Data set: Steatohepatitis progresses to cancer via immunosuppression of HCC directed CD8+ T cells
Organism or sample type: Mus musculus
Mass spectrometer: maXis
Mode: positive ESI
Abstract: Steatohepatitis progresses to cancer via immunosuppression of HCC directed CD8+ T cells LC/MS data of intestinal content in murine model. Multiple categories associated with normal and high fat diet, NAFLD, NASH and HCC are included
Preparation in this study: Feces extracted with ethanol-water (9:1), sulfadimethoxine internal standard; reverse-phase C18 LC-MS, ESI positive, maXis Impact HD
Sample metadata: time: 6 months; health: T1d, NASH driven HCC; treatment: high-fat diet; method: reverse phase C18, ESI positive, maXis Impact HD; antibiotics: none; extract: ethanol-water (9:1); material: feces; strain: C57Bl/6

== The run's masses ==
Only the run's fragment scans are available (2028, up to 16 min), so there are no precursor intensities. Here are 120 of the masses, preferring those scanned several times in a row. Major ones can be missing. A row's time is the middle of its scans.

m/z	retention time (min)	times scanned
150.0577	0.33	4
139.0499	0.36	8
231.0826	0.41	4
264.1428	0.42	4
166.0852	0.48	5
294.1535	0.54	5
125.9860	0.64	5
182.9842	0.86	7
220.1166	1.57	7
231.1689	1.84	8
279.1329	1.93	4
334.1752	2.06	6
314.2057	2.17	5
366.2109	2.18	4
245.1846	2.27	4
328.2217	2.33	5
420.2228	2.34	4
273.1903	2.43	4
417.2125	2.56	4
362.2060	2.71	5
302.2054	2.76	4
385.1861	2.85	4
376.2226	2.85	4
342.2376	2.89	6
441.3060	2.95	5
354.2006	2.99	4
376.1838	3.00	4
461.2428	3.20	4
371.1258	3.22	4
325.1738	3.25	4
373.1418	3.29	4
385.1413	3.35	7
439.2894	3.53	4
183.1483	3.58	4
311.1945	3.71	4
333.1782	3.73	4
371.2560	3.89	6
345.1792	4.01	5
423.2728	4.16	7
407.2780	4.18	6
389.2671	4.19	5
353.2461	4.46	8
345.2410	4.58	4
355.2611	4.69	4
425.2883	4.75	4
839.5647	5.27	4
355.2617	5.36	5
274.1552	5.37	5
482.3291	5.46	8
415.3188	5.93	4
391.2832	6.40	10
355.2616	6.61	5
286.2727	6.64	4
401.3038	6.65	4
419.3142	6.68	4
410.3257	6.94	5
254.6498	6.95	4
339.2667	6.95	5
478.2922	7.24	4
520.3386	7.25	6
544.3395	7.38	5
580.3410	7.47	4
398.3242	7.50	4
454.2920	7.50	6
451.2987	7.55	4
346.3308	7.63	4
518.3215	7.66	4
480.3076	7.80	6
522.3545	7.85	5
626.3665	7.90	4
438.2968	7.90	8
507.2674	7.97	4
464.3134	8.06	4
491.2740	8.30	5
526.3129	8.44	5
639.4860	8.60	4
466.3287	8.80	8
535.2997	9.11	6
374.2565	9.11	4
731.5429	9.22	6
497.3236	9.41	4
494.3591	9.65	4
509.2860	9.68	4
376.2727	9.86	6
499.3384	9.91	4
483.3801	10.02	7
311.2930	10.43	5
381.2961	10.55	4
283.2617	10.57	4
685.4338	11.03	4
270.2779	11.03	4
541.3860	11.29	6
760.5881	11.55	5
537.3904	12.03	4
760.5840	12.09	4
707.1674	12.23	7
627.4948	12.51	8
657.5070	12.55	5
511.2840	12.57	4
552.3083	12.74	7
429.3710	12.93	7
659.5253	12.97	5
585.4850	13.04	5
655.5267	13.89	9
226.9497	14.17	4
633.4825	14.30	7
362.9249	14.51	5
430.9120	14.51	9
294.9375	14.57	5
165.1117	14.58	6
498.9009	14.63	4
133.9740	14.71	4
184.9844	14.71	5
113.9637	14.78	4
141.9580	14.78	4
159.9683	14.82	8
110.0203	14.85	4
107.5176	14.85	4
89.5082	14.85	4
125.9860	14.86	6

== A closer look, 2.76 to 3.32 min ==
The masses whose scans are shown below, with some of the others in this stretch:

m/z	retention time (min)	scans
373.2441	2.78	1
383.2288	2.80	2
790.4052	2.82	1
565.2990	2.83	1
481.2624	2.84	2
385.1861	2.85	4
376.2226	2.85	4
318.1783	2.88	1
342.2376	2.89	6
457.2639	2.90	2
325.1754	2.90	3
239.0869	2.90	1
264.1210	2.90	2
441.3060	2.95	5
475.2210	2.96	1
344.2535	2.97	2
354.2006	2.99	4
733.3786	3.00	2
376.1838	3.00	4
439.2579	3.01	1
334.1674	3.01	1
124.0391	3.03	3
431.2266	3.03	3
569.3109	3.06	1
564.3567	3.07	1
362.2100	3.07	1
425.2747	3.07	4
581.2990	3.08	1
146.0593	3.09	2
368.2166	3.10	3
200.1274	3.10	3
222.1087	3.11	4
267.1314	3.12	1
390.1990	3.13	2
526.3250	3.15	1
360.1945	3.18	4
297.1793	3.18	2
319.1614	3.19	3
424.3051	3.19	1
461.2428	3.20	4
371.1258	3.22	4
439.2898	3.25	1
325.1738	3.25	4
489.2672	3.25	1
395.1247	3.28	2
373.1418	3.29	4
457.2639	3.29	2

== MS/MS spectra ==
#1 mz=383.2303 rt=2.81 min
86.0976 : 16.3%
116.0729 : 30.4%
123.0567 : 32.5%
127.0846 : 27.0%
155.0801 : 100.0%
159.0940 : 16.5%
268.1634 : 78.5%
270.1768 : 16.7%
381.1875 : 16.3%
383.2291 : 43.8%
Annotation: Ion C18H31N4O5+, likely [M+H]+ of C18H30N4O5; structure open. A better scan would help confirm this. Confidence 0.73.
Peak assignments: 383.2291 precursor; 268.1634 C13H22N3O3+; 155.0801 C7H11N2O2+; 123.0567 C6H7N2O+; 86.0976 C5H12N+

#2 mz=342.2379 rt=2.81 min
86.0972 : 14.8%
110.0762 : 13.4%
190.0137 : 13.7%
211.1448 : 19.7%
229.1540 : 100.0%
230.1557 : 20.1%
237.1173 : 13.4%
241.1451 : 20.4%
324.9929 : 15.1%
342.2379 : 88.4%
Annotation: [M+H]+ of C17H31N3O4; a weak lead is diprotin A, CCC(C)C(N)C(=O)N1CCCC1C(=O)NC(C(=O)O)C(C)CC or something close to it. A better scan would help confirm this. Confidence 0.60.
Candidates for C17H31N3O4 [M+H]+, with the chance of each: diprotin A, CCC(C)C(N)C(=O)N1CCCC1C(=O)NC(C(=O)O)C(C)CC: 32%; Leu-Pro-Ile, CCC(C)C(NC(=O)C1CCCN1C(=O)C(N)CC(C)C)C(=O)O: 4%; Ile-Pro-Leu, CCC(C)C(N)C(=O)N1CCCC1C(=O)NC(CC(C)C)C(=O)O: 3%; other: 61%
Peak assignments: 342.2379 precursor; 241.1451 C13H21O4+; 229.1540 C11H21N2O3+; 211.1448 C11H19N2O2+; 86.0972 C5H12N+

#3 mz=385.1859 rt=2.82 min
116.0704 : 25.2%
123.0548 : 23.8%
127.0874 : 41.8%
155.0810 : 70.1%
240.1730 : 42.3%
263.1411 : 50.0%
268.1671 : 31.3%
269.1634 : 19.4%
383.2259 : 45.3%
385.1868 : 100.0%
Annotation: Small ions: 116.0704 C5H10NO2+. No confident formula. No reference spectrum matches.

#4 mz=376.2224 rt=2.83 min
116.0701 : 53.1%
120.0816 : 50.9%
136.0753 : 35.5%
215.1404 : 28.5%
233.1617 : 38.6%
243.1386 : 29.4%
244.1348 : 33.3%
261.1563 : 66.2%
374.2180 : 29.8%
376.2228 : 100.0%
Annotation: Tentative composition C20H30N3O4+. Confidence 0.56.
Candidates for C20H29N3O4 [M+H]+, with the chance of each: Leu-Phe-Pro, CC(C)CC(N)C(=O)NC(Cc1ccccc1)C(=O)N1CCCC1C(=O)O: 21%; Ile-Phe-Pro, CCC(C)C(N)C(=O)NC(Cc1ccccc1)C(=O)N1CCCC1C(=O)O: 14%; Phe-Leu-Pro, CC(C)CC(NC(=O)C(N)Cc1ccccc1)C(=O)N1CCCC1C(=O)O: 5%; other: 60%
Peak assignments: 244.1348 C15H18NO2+; 243.1386 C16H19O2+; 215.1404 C10H19N2O3+; 136.0753 C8H10NO+; 120.0816 C8H10N+; 116.0701 C5H10NO2+

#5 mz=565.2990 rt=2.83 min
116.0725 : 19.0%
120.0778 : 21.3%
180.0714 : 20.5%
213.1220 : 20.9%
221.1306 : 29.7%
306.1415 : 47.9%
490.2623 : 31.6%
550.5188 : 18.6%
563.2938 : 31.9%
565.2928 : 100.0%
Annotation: Ion C26H41N6O8+, likely [M+H]+ of C26H40N6O8; structure open. A better scan would help confirm this. Confidence 0.73.
Peak assignments: 565.2928 precursor; 490.2623 C24H36N5O6+; 120.0778 C3H10N3O2+

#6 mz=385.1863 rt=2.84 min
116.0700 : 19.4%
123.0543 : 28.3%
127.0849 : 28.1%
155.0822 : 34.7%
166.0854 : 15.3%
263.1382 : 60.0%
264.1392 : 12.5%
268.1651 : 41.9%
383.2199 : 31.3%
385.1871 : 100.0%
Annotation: Small ions: 116.0700 C5H10NO2+. Tentative formulas, best first: C20H25N4O4+ 0.24. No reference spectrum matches.

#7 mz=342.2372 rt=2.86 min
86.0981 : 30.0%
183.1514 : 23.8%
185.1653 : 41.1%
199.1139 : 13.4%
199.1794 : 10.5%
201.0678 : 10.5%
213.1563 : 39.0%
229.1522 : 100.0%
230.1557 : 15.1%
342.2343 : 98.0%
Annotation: Small ions: 86.0981 C5H12N+. Often a marker: 86.0981 (leucine or isoleucine immonium); isomers are possible. No confident formula. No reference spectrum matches.

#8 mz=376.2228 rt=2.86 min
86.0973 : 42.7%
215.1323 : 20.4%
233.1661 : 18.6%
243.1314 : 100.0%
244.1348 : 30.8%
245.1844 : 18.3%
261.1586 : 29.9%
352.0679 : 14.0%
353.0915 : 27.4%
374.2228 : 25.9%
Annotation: Small ions: 86.0973 C5H12N+. Often a marker: 86.0973 (leucine or isoleucine immonium); isomers are possible. Tentative formulas, best first: C20H30N3O4+ 0.10. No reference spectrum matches.

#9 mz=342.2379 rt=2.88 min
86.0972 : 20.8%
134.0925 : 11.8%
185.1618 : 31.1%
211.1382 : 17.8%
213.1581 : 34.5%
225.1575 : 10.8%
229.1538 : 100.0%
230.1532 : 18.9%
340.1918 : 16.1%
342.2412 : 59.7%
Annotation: Ion C17H32N3O4+, likely [M+H]+ of C17H31N3O4; structure open. Confidence 0.80.
Candidates for C17H31N3O4 [M+H]+, with the chance of each: diprotin A, CCC(C)C(N)C(=O)N1CCCC1C(=O)NC(C(=O)O)C(C)CC: 21%; Leu-Pro-Ile, CCC(C)C(NC(=O)C1CCCN1C(=O)C(N)CC(C)C)C(=O)O: 4%; other: 75%
Peak assignments: 342.2412 precursor; 230.1532 C15H20NO+; 229.1538 C11H21N2O3+; 225.1575 C12H21N2O2+; 213.1581 C11H21N2O2+; 134.0925 C4H12N3O2+; 86.0972 C5H12N+

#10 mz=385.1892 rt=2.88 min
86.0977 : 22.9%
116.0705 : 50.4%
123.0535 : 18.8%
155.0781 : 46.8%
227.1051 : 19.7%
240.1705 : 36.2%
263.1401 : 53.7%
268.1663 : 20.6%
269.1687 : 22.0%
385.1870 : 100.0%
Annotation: Small ions: 116.0705 C5H10NO2+, 86.0977 C5H12N+. Often a marker: 86.0977 (leucine or isoleucine immonium); isomers are possible. No confident formula. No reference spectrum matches.

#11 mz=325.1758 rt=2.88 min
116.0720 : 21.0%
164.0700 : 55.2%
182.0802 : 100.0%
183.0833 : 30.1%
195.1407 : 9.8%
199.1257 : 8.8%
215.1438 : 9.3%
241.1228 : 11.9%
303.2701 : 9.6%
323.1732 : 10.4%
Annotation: Tentative composition C16H25N2O5+. This ion alone may not settle the call. Confidence 0.79.
Peak assignments: 215.1438 C15H19O+; 182.0802 C9H12NO3+; 164.0700 C9H10NO2+; 116.0720 C5H10NO2+

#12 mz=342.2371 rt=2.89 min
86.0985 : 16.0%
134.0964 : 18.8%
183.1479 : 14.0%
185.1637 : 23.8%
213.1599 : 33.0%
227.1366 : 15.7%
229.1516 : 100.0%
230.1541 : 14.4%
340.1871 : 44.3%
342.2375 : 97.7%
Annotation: Tentative composition C17H32N3O4+.

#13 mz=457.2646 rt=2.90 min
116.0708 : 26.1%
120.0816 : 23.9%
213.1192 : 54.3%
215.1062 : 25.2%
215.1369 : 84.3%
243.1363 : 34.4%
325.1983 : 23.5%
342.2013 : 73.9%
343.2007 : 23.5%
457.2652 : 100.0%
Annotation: Ion C21H37N4O7+, likely [M+H]+ of C21H36N4O7; structure open. A better scan would help confirm this. Confidence 0.87.
Peak assignments: 457.2652 precursor; 342.2013 C16H28N3O5+; 215.1369 C10H19N2O3+; 215.1062 C14H15O2+; 213.1192 C5H17N4O5+; 120.0816 C8H10N+; 116.0708 C5H10NO2+

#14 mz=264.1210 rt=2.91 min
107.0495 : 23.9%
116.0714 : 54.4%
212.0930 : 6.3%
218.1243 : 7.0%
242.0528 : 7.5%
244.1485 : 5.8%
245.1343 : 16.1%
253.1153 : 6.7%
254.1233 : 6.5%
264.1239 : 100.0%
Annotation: Ion C14H18NO4+, likely [M+H]+ of C14H17NO4; structure open. A better scan would help confirm this. Confidence 0.83.
Peak assignments: 264.1239 precursor; 212.0930 C10H14NO4+; 116.0714 C5H10NO2+; 107.0495 C7H7O+

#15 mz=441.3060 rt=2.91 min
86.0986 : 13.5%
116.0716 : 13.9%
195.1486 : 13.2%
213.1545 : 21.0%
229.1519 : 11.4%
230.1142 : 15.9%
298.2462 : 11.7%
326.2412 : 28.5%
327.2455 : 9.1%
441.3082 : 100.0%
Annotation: Tentative composition C22H41N4O5+. A better scan would help confirm this.

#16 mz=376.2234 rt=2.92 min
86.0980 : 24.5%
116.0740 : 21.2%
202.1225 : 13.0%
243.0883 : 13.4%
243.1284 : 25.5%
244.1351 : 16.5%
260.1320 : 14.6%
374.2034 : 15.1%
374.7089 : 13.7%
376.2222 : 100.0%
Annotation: Ion formula C20H30N3O4+; adduct and structure open. A better scan would help confirm this.

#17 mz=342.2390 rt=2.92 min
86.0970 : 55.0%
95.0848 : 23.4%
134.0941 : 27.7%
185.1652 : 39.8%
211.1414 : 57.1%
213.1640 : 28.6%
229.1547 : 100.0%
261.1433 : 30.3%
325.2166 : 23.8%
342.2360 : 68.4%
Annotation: Ion C17H32N3O4+, likely [M+H]+ of C17H31N3O4; structure open. A better scan would help confirm this. Confidence 0.78.
Candidates for C17H31N3O4 [M+H]+, with the chance of each: Leu-Pro-Ile, CCC(C)C(NC(=O)C1CCCN1C(=O)C(N)CC(C)C)C(=O)O: 4%; diprotin A, CCC(C)C(N)C(=O)N1CCCC1C(=O)NC(C(=O)O)C(C)CC: 4%; Leu-Pro-Leu, CC(C)CC(N)C(=O)N1CCCC1C(=O)NC(CC(C)C)C(=O)O: 3%; other: 89%
Peak assignments: 342.2360 precursor; 229.1547 C11H21N2O3+; 213.1640 C16H21+; 185.1652 C10H21N2O+; 95.0848 C7H11+; 86.0970 C5H12N+

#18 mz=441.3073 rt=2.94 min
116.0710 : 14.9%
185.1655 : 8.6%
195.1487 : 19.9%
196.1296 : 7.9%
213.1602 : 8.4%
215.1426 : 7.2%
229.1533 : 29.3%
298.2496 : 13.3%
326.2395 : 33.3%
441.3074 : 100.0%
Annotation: Tentative composition C22H41N4O5+. Confidence 0.75.
Peak assignments: 441.3074 precursor; 229.1533 C11H21N2O3+; 215.1426 C15H19O+; 213.1602 C11H21N2O2+; 196.1296 C6H18N3O4+; 195.1487 C11H19N2O+; 185.1655 C10H21N2O+; 116.0710 C5H10NO2+

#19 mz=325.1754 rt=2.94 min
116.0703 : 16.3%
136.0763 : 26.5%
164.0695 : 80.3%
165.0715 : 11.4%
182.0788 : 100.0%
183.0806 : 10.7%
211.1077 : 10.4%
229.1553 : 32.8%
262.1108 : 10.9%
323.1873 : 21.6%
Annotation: Tentative composition C16H25N2O5+. This ion alone may not settle the call. Confidence 0.71.
Peak assignments: 229.1553 C11H21N2O3+; 211.1077 C10H15N2O3+; 164.0695 C9H10NO2+; 136.0763 C8H10NO+; 116.0703 C5H10NO2+

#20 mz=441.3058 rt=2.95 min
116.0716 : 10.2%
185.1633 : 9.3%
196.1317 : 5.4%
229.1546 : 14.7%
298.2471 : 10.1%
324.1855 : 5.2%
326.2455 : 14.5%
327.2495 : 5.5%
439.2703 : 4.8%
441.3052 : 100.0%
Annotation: Ion C22H41N4O5+, likely [M+H]+ of C22H40N4O5; structure open. A better scan would help confirm this. Confidence 0.86.
Peak assignments: 441.3052 precursor; 326.2455 C17H32N3O3+; 298.2471 C16H32N3O2+; 229.1546 C11H21N2O3+; 185.1633 C10H21N2O+; 116.0716 C5H10NO2+

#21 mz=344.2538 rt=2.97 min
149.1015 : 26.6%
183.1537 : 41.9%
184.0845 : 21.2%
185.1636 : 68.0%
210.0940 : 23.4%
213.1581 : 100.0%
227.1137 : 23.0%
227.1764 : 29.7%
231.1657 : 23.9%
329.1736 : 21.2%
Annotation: Tentative composition C17H34N3O4+. A better scan would help confirm this.

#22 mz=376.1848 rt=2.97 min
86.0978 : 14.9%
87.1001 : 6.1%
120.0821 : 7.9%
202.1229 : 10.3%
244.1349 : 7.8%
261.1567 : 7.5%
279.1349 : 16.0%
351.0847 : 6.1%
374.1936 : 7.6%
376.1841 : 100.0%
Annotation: Ion C19H26N3O5+, likely [M+H]+ of C19H25N3O5; structure open. A better scan would help confirm this. Confidence 0.72.
Peak assignments: 376.1841 precursor; 279.1349 C14H19N2O4+; 244.1349 C15H18NO2+; 202.1229 C13H16NO+; 120.0821 C8H10N+; 86.0978 C5H12N+

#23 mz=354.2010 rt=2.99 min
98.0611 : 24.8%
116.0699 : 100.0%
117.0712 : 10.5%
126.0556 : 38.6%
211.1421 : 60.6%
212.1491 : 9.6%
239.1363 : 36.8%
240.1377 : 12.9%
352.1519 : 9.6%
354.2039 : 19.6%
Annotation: Ion C17H28N3O5+, likely [M+H]+ of C17H27N3O5; structure open. Confidence 0.93. Likely class: Carboxylic acids and derivatives.
Candidates for C17H27N3O5 [M+H]+, with the chance of each: CCC(C)C(NC(=O)C1CCCN1C=O)C(=O)N1CCCC1C(=O)O (in silico): 12%; CC(C)CC(NC(=O)C1CCCN1C=O)C(=O)N1CCCC1C(=O)O (in silico): 6%; other: 82%
Peak assignments: 354.2039 precursor; 239.1363 C12H19N2O3+; 211.1421 C11H19N2O2+; 126.0556 C6H8NO2+; 116.0699 C5H10NO2+; 98.0611 C5H8NO+

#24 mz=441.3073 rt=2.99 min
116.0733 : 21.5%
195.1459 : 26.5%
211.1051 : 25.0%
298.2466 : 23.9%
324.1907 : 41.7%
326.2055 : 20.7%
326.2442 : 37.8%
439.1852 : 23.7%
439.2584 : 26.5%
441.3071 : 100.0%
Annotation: Ion C22H41N4O5+, likely [M+H]+ of C22H40N4O5; structure open. A better scan would help confirm this. Confidence 0.88.
Peak assignments: 441.3071 precursor; 326.2442 C17H32N3O3+; 326.2055 C16H28N3O4+; 324.1907 C16H26N3O4+; 298.2466 C16H32N3O2+; 211.1051 C5H15N4O5+; 195.1459 C6H19N4O3+

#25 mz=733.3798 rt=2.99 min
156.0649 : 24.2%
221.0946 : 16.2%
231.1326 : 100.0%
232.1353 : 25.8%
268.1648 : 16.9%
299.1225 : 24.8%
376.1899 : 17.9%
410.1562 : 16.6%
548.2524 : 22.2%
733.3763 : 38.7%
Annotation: No confident formula. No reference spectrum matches.

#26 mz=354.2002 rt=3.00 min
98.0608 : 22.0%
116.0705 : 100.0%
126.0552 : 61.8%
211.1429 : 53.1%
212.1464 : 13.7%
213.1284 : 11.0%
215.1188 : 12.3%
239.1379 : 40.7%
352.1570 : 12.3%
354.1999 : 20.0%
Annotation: Ion C17H28N3O5+, likely [M+H]+ of C17H27N3O5; structure open. Confidence 0.93. Likely class: Carboxylic acids and derivatives.
Candidates for C17H27N3O5 [M+H]+, with the chance of each: CCC(C)C(NC(=O)C1CCCN1C=O)C(=O)N1CCCC1C(=O)O (in silico): 12%; CC(C)CC(NC(=O)C1CCCN1C=O)C(=O)N1CCCC1C(=O)O (in silico): 6%; other: 82%
Peak assignments: 354.1999 precursor; 239.1379 C12H19N2O3+; 213.1284 C15H17O+; 211.1429 C11H19N2O2+; 126.0552 C6H8NO2+; 116.0705 C5H10NO2+; 98.0608 C5H8NO+

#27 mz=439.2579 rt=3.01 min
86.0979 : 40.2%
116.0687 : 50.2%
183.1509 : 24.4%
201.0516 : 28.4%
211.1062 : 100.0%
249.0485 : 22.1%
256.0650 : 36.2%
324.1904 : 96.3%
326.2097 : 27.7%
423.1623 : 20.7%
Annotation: Small ions: 86.0979 C5H12N+. Often a marker: 86.0979 (leucine or isoleucine immonium); isomers are possible. No confident formula. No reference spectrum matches.

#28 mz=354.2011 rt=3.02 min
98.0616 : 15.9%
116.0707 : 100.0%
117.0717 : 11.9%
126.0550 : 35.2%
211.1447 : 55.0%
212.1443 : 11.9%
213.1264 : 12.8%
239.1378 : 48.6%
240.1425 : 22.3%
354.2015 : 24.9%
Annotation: Ion C17H28N3O5+, likely [M+H]+ of C17H27N3O5; structure open. Confidence 0.93. Likely class: Carboxylic acids and derivatives.
Candidates for C17H27N3O5 [M+H]+, with the chance of each: CCC(C)C(NC(=O)C1CCCN1C=O)C(=O)N1CCCC1C(=O)O (in silico): 12%; CC(C)CC(NC(=O)C1CCCN1C=O)C(=O)N1CCCC1C(=O)O (in silico): 6%; other: 82%
Peak assignments: 354.2015 precursor; 239.1378 C12H19N2O3+; 213.1264 C15H17O+; 212.1443 C15H18N+; 211.1447 C11H19N2O2+; 126.0550 C6H8NO2+; 116.0707 C5H10NO2+; 98.0616 C5H8NO+

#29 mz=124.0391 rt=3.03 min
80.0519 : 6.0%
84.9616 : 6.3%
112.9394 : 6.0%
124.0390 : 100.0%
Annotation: Tentative composition C6H6NO2+.

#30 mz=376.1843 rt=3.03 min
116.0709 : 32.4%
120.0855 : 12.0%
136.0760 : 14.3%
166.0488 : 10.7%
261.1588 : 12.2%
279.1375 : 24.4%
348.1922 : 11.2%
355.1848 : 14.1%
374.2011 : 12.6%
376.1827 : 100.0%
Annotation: Elutes with scan 23, and together they fit one molecule, C17H27N3O5, as [M+H]+ there and [M+Na]+ here. Without that clue: Ion C19H26N3O5+, likely [M+H]+ of C19H25N3O5; structure open. A better scan would help confirm this. Confidence 0.71.
Peak assignments: 376.1827 precursor; 348.1922 C18H26N3O4+; 261.1588 C15H21N2O2+; 166.0488 C8H8NO3+; 136.0760 C8H10NO+; 116.0709 C5H10NO2+

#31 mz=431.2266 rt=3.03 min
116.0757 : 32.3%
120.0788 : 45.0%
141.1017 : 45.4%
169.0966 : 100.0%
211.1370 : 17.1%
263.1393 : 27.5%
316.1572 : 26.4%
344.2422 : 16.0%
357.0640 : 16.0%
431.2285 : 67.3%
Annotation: Ion C22H31N4O5+, likely [M+H]+ of C22H30N4O5; structure open. A better scan would help confirm this. Confidence 0.77.
Peak assignments: 431.2285 precursor; 263.1393 C14H19N2O3+; 169.0966 C8H13N2O2+; 141.1017 C7H13N2O+

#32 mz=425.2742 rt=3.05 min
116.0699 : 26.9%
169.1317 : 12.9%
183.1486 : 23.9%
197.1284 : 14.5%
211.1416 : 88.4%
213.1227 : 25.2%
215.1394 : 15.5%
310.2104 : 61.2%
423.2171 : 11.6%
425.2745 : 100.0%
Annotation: Ion C21H37N4O5+, likely [M+H]+ of C21H36N4O5; structure open. Confidence 0.95.
Candidates for C21H36N4O5 [M+H]+, with the chance of each: CC(C)CC(N)C(=O)N1CCCC1C(=O)NC(C(=O)N1CCCC1C(=O)O)C(C)C (in silico): 7%; CCC(C)C(N)C(=O)N1CCCC1C(=O)NC(C(=O)N1CCCC1C(=O)O)C(C)C (in silico): 5%; other: 88%
Peak assignments: 425.2745 precursor; 310.2104 C16H28N3O3+; 215.1394 C10H19N2O3+; 213.1227 C10H17N2O3+; 211.1416 C6H19N4O4+; 197.1284 C10H17N2O2+; 183.1486 C10H19N2O+; 169.1317 C9H17N2O+; 116.0699 C5H10NO2+

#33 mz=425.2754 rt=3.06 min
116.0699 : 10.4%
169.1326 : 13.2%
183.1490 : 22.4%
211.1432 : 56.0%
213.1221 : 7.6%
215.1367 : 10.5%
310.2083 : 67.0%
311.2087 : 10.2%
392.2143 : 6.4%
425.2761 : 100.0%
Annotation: Ion C21H37N4O5+, likely [M+H]+ of C21H36N4O5; structure open. Confidence 0.96.
Candidates for C21H36N4O5 [M+H]+, with the chance of each: CC(C)CC(N)C(=O)N1CCCC1C(=O)NC(C(=O)N1CCCC1C(=O)O)C(C)C (in silico): 7%; CCC(C)C(N)C(=O)N1CCCC1C(=O)NC(C(=O)N1CCCC1C(=O)O)C(C)C (in silico): 5%; other: 88%
Peak assignments: 425.2761 precursor; 215.1367 C10H19N2O3+; 213.1221 C10H17N2O3+; 211.1432 C11H19N2O2+; 183.1490 C10H19N2O+; 169.1326 C9H17N2O+; 116.0699 C5H10NO2+

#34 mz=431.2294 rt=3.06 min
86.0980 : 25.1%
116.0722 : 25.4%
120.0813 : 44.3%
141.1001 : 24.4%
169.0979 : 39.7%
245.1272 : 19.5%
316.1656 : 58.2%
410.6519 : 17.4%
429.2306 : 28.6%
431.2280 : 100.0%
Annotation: Ion C22H31N4O5+, likely [M+H]+ of C22H30N4O5; structure open. A better scan would help confirm this. Confidence 0.81.
Candidates for C22H30N4O5 [M+H]+, with the chance of each: CC(N)C(=O)N1CCCC1C(=O)NC(Cc1ccccc1)C(=O)N1CCCC1C(=O)O (in silico): 7%; CC(NC(=O)C1CCCN1)C(=O)NC(Cc1ccccc1)C(=O)N1CCCC1C(=O)O (in silico): 3%; other: 90%
Peak assignments: 431.2280 precursor; 316.1656 C17H22N3O3+; 245.1272 C14H17N2O2+; 169.0979 C8H13N2O2+; 120.0813 C8H10N+; 116.0722 C5H10NO2+; 86.0980 C5H12N+

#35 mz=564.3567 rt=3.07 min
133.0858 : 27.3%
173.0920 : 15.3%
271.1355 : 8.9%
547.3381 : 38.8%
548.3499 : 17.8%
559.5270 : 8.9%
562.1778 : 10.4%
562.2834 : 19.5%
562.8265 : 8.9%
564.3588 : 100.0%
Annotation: Tentative composition C24H54NO13+. A better scan would help confirm this.

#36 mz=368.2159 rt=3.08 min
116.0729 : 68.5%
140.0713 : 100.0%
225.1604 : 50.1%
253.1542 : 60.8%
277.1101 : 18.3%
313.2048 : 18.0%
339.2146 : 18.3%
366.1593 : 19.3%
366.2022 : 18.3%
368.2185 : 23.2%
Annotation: Tentative composition C18H30N3O5+. A better scan would help confirm this.

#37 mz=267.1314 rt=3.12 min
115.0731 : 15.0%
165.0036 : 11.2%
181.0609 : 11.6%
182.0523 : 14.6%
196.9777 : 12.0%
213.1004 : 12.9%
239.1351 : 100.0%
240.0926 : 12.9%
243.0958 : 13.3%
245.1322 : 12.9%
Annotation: Mass differences fit CO to 239.1351, 3 H2O to 213.1004. No confident formula. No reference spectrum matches.

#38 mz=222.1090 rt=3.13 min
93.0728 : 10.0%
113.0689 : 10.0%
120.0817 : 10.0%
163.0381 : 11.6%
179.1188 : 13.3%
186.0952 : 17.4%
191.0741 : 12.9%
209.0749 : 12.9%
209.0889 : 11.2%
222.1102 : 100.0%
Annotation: Tentative composition C10H17NNaO3+. This ion alone may not settle the call.

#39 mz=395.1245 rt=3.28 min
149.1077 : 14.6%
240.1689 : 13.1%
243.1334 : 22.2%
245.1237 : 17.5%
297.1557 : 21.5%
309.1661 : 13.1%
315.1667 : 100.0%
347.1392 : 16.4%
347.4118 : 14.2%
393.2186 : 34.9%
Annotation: Mass differences fit SO3 to 315.1667. No confident formula. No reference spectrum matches.

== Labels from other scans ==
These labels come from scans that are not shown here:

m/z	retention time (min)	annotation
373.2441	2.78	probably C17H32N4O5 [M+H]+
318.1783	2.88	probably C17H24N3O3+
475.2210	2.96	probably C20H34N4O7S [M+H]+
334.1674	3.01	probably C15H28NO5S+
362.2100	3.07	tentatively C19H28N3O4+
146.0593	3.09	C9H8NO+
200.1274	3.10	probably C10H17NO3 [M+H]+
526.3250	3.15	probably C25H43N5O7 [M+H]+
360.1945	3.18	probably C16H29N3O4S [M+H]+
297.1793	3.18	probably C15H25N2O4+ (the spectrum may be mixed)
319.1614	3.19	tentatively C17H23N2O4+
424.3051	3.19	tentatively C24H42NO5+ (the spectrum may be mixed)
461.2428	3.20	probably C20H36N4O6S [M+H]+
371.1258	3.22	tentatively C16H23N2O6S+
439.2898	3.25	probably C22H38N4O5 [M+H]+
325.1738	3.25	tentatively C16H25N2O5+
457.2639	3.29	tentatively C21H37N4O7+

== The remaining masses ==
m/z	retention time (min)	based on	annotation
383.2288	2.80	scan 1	probably C18H30N4O5 [M+H]+
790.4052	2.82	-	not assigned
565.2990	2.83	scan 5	probably C26H40N6O8 [M+H]+
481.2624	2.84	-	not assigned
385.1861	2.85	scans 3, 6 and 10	not assigned
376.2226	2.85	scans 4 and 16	tentatively C20H30N3O4+
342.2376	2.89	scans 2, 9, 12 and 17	tentatively diprotin A or an isomer, C17H31N3O4 [M+H]+
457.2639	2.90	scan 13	probably C21H36N4O7 [M+H]+
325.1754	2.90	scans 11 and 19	tentatively C16H25N2O5+
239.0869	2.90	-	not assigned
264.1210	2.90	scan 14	probably C14H17NO4 [M+H]+
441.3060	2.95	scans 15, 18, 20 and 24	probably C22H40N4O5 [M+H]+
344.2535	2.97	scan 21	tentatively C17H34N3O4+
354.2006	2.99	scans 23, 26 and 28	probably C17H27N3O5 [M+H]+
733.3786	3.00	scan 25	not assigned
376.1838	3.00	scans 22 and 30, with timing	probably C19H25N3O5 [M+H]+, though it may just be [M+Na]+ of the molecule that gives 354.2006 (C17H27N3O5)
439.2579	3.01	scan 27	not assigned
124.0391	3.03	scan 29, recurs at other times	tentatively C6H6NO2+ (perhaps background, or a peak's tail)
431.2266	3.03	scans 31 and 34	probably C22H30N4O5 [M+H]+
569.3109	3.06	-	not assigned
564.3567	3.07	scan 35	tentatively C24H54NO13+
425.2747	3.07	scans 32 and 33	probably C21H36N4O5 [M+H]+
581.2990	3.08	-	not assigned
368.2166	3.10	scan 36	tentatively C18H30N3O5+
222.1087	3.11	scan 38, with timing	probably [M+Na]+ of the molecule that gives 200.1274 (C10H17NO3)
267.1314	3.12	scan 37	not assigned
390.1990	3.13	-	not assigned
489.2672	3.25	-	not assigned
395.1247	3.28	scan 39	not assigned
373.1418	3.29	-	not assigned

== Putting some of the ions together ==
- At 3.10 min, 2 masses probably come from one molecule, C10H17NO3: 200.1274 [M+H]+ and 222.1087 [M+Na]+.